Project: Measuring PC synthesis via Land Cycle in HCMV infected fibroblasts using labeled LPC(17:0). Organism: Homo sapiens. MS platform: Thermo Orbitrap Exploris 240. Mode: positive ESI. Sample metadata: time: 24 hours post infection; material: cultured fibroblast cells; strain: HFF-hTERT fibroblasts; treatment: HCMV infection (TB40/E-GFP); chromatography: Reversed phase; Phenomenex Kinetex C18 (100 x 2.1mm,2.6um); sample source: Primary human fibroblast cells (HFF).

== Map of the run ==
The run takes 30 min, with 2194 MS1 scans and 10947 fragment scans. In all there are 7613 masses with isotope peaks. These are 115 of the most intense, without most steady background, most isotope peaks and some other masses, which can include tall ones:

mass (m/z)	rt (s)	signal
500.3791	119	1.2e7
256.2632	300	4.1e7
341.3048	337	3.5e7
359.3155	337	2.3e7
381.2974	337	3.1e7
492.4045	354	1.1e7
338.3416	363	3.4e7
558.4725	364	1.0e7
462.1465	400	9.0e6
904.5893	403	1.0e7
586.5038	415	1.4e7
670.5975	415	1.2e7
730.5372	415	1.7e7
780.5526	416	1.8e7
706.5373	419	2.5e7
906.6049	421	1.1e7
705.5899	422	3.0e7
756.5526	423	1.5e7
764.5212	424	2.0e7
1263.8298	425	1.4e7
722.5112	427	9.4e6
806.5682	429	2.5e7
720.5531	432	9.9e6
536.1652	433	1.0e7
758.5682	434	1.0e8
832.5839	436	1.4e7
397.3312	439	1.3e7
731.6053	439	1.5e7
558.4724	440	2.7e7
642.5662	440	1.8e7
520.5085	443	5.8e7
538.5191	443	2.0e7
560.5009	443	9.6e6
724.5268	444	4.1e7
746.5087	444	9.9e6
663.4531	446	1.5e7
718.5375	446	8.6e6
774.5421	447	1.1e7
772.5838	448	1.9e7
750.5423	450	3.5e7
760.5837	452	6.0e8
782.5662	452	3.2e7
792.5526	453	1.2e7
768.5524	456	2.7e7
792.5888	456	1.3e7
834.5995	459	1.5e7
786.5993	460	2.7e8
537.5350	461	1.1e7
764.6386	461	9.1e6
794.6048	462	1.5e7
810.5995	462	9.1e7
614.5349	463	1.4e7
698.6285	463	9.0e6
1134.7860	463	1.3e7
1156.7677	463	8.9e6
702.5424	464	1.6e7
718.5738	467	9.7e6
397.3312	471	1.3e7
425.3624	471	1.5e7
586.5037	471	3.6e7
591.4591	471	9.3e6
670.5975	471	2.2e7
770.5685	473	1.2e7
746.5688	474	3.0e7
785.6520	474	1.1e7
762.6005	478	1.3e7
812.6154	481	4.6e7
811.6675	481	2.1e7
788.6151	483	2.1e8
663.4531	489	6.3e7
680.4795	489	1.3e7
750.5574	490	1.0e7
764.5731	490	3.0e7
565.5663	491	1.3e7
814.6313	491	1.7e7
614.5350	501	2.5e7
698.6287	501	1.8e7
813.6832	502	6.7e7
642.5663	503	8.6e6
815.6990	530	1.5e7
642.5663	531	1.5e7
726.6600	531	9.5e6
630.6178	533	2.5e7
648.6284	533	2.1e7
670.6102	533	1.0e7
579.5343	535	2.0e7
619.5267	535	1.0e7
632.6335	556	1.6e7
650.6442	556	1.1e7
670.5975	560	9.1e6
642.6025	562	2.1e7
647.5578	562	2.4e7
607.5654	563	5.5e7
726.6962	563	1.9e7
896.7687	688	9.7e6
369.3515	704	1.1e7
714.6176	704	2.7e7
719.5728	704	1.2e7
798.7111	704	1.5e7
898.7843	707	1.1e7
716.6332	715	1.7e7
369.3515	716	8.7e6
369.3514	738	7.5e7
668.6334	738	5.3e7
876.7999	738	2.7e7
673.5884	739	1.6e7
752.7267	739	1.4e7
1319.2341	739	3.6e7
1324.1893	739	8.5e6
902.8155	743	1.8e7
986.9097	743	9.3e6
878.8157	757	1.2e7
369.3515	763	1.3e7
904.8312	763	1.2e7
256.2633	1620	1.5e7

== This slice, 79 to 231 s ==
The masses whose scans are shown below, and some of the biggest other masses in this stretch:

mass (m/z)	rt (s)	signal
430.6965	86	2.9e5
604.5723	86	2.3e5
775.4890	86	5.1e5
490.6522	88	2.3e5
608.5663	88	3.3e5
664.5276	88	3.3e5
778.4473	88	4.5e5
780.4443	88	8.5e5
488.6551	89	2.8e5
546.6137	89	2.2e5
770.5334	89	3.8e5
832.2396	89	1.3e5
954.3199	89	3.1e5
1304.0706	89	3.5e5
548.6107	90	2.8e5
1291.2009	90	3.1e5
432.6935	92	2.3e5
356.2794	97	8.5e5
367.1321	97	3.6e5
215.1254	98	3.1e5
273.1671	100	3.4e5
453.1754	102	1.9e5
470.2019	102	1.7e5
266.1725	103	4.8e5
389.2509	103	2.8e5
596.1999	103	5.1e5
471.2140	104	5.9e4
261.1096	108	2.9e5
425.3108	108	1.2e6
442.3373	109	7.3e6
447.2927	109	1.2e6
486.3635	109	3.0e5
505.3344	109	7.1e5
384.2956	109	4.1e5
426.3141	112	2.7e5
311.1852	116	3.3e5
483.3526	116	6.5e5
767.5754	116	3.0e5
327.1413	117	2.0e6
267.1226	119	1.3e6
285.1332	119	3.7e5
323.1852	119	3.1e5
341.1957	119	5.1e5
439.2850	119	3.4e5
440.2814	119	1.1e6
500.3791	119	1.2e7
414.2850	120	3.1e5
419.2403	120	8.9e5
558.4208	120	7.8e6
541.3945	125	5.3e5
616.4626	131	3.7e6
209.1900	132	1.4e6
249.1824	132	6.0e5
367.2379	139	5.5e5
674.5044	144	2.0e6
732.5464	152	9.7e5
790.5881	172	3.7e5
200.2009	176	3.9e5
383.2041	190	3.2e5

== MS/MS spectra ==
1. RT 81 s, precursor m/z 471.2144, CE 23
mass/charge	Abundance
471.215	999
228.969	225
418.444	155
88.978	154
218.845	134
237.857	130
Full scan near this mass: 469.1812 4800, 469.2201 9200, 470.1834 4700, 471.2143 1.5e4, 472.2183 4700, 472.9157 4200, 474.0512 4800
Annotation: Best ion formula, uncertain: C25H36KO6+.

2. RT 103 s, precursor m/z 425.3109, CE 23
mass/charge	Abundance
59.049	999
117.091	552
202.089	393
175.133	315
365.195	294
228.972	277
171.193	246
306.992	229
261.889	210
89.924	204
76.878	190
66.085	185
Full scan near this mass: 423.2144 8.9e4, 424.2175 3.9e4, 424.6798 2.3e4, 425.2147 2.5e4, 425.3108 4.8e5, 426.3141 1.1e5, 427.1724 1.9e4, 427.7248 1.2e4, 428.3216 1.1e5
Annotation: Likely PPG (7), CC(O)COC(C)COC(C)COC(C)COC(C)COC(C)COC(C)CO (C21H44O8, [M+H]+).

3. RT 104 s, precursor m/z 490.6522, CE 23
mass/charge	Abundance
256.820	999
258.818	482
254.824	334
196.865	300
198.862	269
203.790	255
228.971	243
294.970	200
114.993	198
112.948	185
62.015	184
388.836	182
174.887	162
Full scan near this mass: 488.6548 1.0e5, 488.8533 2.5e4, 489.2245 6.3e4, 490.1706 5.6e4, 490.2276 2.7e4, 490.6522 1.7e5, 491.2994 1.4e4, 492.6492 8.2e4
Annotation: Reads as inorganic or metal-containing ion. (p = 0.65)

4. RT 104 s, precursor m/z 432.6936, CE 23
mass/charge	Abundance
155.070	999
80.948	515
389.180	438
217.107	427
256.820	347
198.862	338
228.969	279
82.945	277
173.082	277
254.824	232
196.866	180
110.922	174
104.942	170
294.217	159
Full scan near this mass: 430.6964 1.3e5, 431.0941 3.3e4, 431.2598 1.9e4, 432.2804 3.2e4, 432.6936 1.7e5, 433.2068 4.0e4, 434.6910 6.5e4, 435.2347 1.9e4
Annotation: Reads as inorganic or metal-containing ion. A better scan would help confirm this. (p = 0.78)

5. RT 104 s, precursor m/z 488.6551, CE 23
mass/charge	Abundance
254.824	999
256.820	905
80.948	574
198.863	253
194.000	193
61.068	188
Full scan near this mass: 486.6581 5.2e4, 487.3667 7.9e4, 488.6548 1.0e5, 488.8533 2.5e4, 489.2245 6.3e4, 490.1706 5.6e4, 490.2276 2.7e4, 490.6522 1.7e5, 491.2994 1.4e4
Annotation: Reads as inorganic or metal-containing ion. (p = 0.80)

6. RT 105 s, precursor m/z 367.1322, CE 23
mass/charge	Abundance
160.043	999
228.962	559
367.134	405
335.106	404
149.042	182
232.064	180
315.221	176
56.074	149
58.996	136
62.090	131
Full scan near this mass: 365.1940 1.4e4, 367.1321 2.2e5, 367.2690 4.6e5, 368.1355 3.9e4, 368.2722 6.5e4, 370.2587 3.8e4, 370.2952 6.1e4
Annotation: Tentatively COC(=O)C(NC(=O)Cc1ccccc1)C1NC(C(=O)O)C(C)(C)S1 (C17H22N2O5S, [M+H]+). A better scan would help confirm this. (p = 0.67) The spectrum may be mixed.
Structure candidates for C17H22N2O5S [M+H]+, most likely first:
- COC(=O)C(NC(=O)Cc1ccccc1)C1NC(C(=O)O)C(C)(C)S1 0.67
- other 0.33
Peak formulas, by exact mass:
- 149.042 C9H9S+
- 160.043 C6H10NO2S+
- 232.064 C9H14NO4S+
- 335.106 C16H19N2O4S+ loss of CH4O
- 367.134 precursor

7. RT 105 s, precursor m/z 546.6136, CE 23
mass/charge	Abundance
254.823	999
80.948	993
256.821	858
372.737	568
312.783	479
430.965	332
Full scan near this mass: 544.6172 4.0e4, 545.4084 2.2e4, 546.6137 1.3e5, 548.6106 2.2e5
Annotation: Reads as inorganic or metal-containing ion. (p = 0.80)

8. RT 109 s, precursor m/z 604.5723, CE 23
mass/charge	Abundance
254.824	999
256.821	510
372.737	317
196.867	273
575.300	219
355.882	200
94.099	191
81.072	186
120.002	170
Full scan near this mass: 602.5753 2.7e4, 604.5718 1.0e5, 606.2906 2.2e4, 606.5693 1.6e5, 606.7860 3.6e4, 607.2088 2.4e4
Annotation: Reads as inorganic or metal-containing ion. (p = 0.80)

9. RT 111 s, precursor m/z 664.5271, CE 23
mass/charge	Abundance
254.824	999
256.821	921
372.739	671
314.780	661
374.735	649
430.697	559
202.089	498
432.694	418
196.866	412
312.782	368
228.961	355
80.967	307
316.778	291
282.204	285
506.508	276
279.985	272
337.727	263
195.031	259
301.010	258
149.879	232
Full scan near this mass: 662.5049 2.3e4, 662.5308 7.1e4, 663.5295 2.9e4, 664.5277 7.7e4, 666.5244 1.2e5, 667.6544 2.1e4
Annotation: Reads as inorganic or metal-containing ion. (p = 0.80)

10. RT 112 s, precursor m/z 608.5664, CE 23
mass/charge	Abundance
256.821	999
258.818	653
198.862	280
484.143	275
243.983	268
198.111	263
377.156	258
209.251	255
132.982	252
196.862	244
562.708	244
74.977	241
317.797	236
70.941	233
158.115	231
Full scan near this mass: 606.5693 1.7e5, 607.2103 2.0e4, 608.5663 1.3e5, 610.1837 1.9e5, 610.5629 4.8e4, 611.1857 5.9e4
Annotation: Reads as inorganic or metal-containing ion. (p = 0.65)

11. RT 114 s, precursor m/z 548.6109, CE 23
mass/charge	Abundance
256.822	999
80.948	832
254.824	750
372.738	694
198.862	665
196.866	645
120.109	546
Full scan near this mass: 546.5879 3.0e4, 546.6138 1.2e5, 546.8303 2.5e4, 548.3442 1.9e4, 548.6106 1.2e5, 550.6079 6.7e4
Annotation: Reads as inorganic or metal-containing ion. (p = 0.80)

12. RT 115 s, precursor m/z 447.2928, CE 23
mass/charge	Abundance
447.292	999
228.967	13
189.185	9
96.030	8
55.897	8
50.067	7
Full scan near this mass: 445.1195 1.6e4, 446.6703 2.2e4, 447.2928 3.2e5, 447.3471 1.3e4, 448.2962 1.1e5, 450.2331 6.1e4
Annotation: Comes out with scan 2, and together they fit one molecule, C21H44O8, as [M+H]+ there and [M+Na]+ here. That would make the ion C21H44NaO8+.

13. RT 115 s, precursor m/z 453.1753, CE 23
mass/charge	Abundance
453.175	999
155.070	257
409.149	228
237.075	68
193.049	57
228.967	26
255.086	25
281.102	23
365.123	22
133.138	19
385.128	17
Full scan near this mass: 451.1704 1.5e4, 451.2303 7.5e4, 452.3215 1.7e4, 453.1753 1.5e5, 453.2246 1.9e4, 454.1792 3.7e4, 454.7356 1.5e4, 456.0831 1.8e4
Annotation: C22H29O10+; most likely C22H28O10 as [M+H]+. No structure assigned. (p = 0.76). Likely class: Carboxylic acids and derivatives. A better scan would help confirm this.
Structure candidates for C22H28O10 [M+H]+, most likely first:
- O=C1CCCCC(=O)OCCOCCOC(=O)c2ccccc2C(=O)OCCOCCO1 0.25
- O=C1CCCCC(=O)OCCOCCOC(=O)c2cccc(c2)C(=O)OCCOCCO1 0.17
- other 0.58
Peak formulas, by exact mass:
- 155.070 C8H11O3+
- 193.049 C10H9O4+
- 237.075 C12H13O5+
- 255.086 C12H15O6+
- 281.102 C14H17O6+
- 365.123 C18H21O8+ loss of C4H8O2
- 385.128 C21H21O7+
- 409.149 C20H25O9+ loss of C2H4O
- 453.175 precursor

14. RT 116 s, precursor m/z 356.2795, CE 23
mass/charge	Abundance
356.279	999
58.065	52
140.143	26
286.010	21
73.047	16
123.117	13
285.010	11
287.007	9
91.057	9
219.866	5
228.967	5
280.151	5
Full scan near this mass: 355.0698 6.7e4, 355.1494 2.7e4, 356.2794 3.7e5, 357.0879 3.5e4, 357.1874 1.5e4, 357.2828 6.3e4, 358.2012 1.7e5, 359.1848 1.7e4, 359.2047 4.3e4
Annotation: The ion is C20H38NO4+. A better scan would help confirm this. (p = 0.97).
Peak formulas, by exact mass:
- 58.065 C3H8N+
- 123.117 C9H15+
- 140.143 C9H18N+
- 356.279 precursor

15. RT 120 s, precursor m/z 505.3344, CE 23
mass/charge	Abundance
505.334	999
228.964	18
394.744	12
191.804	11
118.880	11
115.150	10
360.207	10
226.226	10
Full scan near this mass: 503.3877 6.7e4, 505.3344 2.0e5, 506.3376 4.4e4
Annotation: Best ion formula, uncertain: C24H50NaO9+. This ion alone may not settle the call.

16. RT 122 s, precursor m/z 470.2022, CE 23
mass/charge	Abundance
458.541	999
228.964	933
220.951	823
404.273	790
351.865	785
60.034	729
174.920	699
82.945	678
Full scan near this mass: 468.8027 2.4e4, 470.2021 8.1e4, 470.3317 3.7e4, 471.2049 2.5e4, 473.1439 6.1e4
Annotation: Best ion formula, uncertain: C22H32NO10+. This ion alone may not settle the call. Much of the strong signal is not assigned to this ion.

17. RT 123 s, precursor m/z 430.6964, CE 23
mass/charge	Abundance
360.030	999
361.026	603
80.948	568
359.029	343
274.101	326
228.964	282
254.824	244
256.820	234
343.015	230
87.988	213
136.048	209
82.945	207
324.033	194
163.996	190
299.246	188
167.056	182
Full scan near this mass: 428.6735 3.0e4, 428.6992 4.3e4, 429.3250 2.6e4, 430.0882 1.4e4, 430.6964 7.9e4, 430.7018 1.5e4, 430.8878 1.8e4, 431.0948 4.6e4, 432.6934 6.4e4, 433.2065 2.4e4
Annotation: Reads as inorganic or metal-containing ion. A better scan would help confirm this. (p = 0.78) The spectrum may be mixed.

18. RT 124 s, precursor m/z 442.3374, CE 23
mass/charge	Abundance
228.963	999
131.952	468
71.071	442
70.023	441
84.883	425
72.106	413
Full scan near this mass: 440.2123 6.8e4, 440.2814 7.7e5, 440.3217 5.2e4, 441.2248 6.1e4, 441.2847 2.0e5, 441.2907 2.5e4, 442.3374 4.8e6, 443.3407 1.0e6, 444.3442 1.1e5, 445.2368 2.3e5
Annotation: The ion is C21H48NO8+. This ion alone may not settle the call. Much of the strong signal is not assigned to this ion.

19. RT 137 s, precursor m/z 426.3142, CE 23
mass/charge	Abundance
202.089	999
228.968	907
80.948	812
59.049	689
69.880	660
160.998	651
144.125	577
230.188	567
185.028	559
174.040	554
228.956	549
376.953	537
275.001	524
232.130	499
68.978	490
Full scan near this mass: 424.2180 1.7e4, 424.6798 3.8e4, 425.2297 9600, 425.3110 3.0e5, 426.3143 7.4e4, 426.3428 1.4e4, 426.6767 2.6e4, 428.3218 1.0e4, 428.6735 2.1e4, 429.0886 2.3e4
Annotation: Best ion formula, uncertain: C21H45O8+. The selected precursor is its M+1 isotope peak.

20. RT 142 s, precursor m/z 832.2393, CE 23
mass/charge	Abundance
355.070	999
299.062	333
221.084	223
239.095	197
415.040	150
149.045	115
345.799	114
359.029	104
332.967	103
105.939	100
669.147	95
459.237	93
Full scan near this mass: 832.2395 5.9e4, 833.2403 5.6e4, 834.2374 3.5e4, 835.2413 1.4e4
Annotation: Reads as siloxane background ion. (p = 0.95)

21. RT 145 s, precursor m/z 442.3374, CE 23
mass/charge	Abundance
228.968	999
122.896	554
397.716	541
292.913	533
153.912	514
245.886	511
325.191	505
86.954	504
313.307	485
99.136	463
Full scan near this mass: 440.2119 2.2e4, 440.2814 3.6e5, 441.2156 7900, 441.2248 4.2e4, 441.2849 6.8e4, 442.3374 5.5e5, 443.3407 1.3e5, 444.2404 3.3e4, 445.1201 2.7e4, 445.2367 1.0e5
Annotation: Best ion formula, uncertain: C21H48NO8+. This ion alone may not settle the call. Much of the strong signal is not assigned to this ion.

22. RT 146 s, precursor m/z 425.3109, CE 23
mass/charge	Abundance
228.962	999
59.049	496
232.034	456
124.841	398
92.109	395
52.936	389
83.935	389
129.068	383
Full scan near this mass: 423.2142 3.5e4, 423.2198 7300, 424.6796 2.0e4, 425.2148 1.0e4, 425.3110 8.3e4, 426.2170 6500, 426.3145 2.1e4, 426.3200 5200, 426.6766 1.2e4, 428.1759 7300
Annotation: Best ion formula, uncertain: C21H45O8+. A better scan would help confirm this. Much of the strong signal is not assigned to this ion.

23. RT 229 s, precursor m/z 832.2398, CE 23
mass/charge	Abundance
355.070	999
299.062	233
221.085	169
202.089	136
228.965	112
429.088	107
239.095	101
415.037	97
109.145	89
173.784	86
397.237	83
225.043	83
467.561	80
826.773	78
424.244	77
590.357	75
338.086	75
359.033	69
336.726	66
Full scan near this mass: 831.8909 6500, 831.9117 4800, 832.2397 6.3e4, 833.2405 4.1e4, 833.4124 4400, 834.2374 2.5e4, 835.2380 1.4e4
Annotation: Reads as siloxane background ion. (p = 0.95)

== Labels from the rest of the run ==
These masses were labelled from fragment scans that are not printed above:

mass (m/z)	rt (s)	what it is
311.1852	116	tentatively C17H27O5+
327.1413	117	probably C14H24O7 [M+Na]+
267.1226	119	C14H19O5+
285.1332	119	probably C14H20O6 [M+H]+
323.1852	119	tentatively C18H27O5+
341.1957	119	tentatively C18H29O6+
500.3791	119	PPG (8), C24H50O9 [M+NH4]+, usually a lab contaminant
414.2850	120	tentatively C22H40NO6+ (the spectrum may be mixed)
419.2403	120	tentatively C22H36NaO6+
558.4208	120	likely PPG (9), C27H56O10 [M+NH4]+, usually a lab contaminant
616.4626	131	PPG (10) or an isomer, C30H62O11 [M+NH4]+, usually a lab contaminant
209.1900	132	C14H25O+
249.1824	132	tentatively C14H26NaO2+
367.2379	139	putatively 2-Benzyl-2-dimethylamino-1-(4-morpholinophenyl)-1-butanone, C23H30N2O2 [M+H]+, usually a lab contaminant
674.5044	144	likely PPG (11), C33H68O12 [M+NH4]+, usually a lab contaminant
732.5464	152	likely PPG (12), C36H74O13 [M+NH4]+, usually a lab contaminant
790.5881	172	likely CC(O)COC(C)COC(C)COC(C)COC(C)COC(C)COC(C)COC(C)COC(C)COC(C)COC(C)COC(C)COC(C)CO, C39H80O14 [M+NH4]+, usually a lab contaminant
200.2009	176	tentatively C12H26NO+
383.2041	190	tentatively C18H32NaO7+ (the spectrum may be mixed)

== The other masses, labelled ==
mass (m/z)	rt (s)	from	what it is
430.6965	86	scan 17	probably an inorganic or metal-containing ion
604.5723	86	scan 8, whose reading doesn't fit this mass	unknown
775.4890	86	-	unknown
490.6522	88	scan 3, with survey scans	probably an isotope peak of 488.6551
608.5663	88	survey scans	probably an isotope peak of 606.5693
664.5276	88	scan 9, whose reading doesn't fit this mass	unknown
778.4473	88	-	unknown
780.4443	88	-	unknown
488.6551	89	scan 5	probably an inorganic or metal-containing ion
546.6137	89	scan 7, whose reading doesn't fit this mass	unknown
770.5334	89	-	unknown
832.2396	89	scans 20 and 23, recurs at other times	probably a siloxane background ion (perhaps background, or a peak's tail)
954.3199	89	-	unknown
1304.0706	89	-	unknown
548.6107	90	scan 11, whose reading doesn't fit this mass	unknown
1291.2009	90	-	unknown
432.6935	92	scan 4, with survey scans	probably an isotope peak of 430.6965
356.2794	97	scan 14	probably C20H38NO4+
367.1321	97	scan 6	tentatively COC(=O)C(NC(=O)Cc1ccccc1)C1NC(C(=O)O)C(C)(C)S1, C17H22N2O5S [M+H]+ (the spectrum may be mixed)
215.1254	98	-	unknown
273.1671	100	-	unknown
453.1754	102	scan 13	probably C22H28O10 [M+H]+
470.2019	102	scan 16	tentatively C22H32NO10+ (the spectrum may be mixed)
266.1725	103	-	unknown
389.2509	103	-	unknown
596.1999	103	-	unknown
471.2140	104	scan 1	tentatively C25H36KO6+
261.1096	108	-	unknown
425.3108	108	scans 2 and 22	likely PPG (7), C21H44O8 [M+H]+, usually a lab contaminant
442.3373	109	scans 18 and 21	probably C21H48NO8+ (the spectrum may be mixed)
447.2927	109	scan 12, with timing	probably [M+Na]+ of the molecule that gives 425.3108 (likely PPG (7)), usually a lab contaminant
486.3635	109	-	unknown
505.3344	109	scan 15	tentatively C24H50NaO9+
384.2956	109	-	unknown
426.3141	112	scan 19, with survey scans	probably an isotope peak of 425.3108
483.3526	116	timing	probably [M+H]+ of the molecule that gives 500.3791 (PPG (8)), usually a lab contaminant
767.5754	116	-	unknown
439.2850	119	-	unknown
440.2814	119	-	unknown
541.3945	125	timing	probably [M+H]+ of the molecule that gives 558.4208 (likely PPG (9)), usually a lab contaminant

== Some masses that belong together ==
- At 108 s, 2 masses probably come from one molecule, likely PPG (7) (C21H44O8), usually a lab contaminant: 425.3108 [M+H]+ and 447.2927 [M+Na]+.
- At 119 s, 2 masses probably come from one molecule, PPG (8) (C24H50O9), usually a lab contaminant: 500.3791 [M+NH4]+ and 483.3526 [M+H]+.
- At 120 s, 2 masses probably come from one molecule, likely PPG (9) (C27H56O10), usually a lab contaminant: 558.4208 [M+NH4]+ and 541.3945 [M+H]+.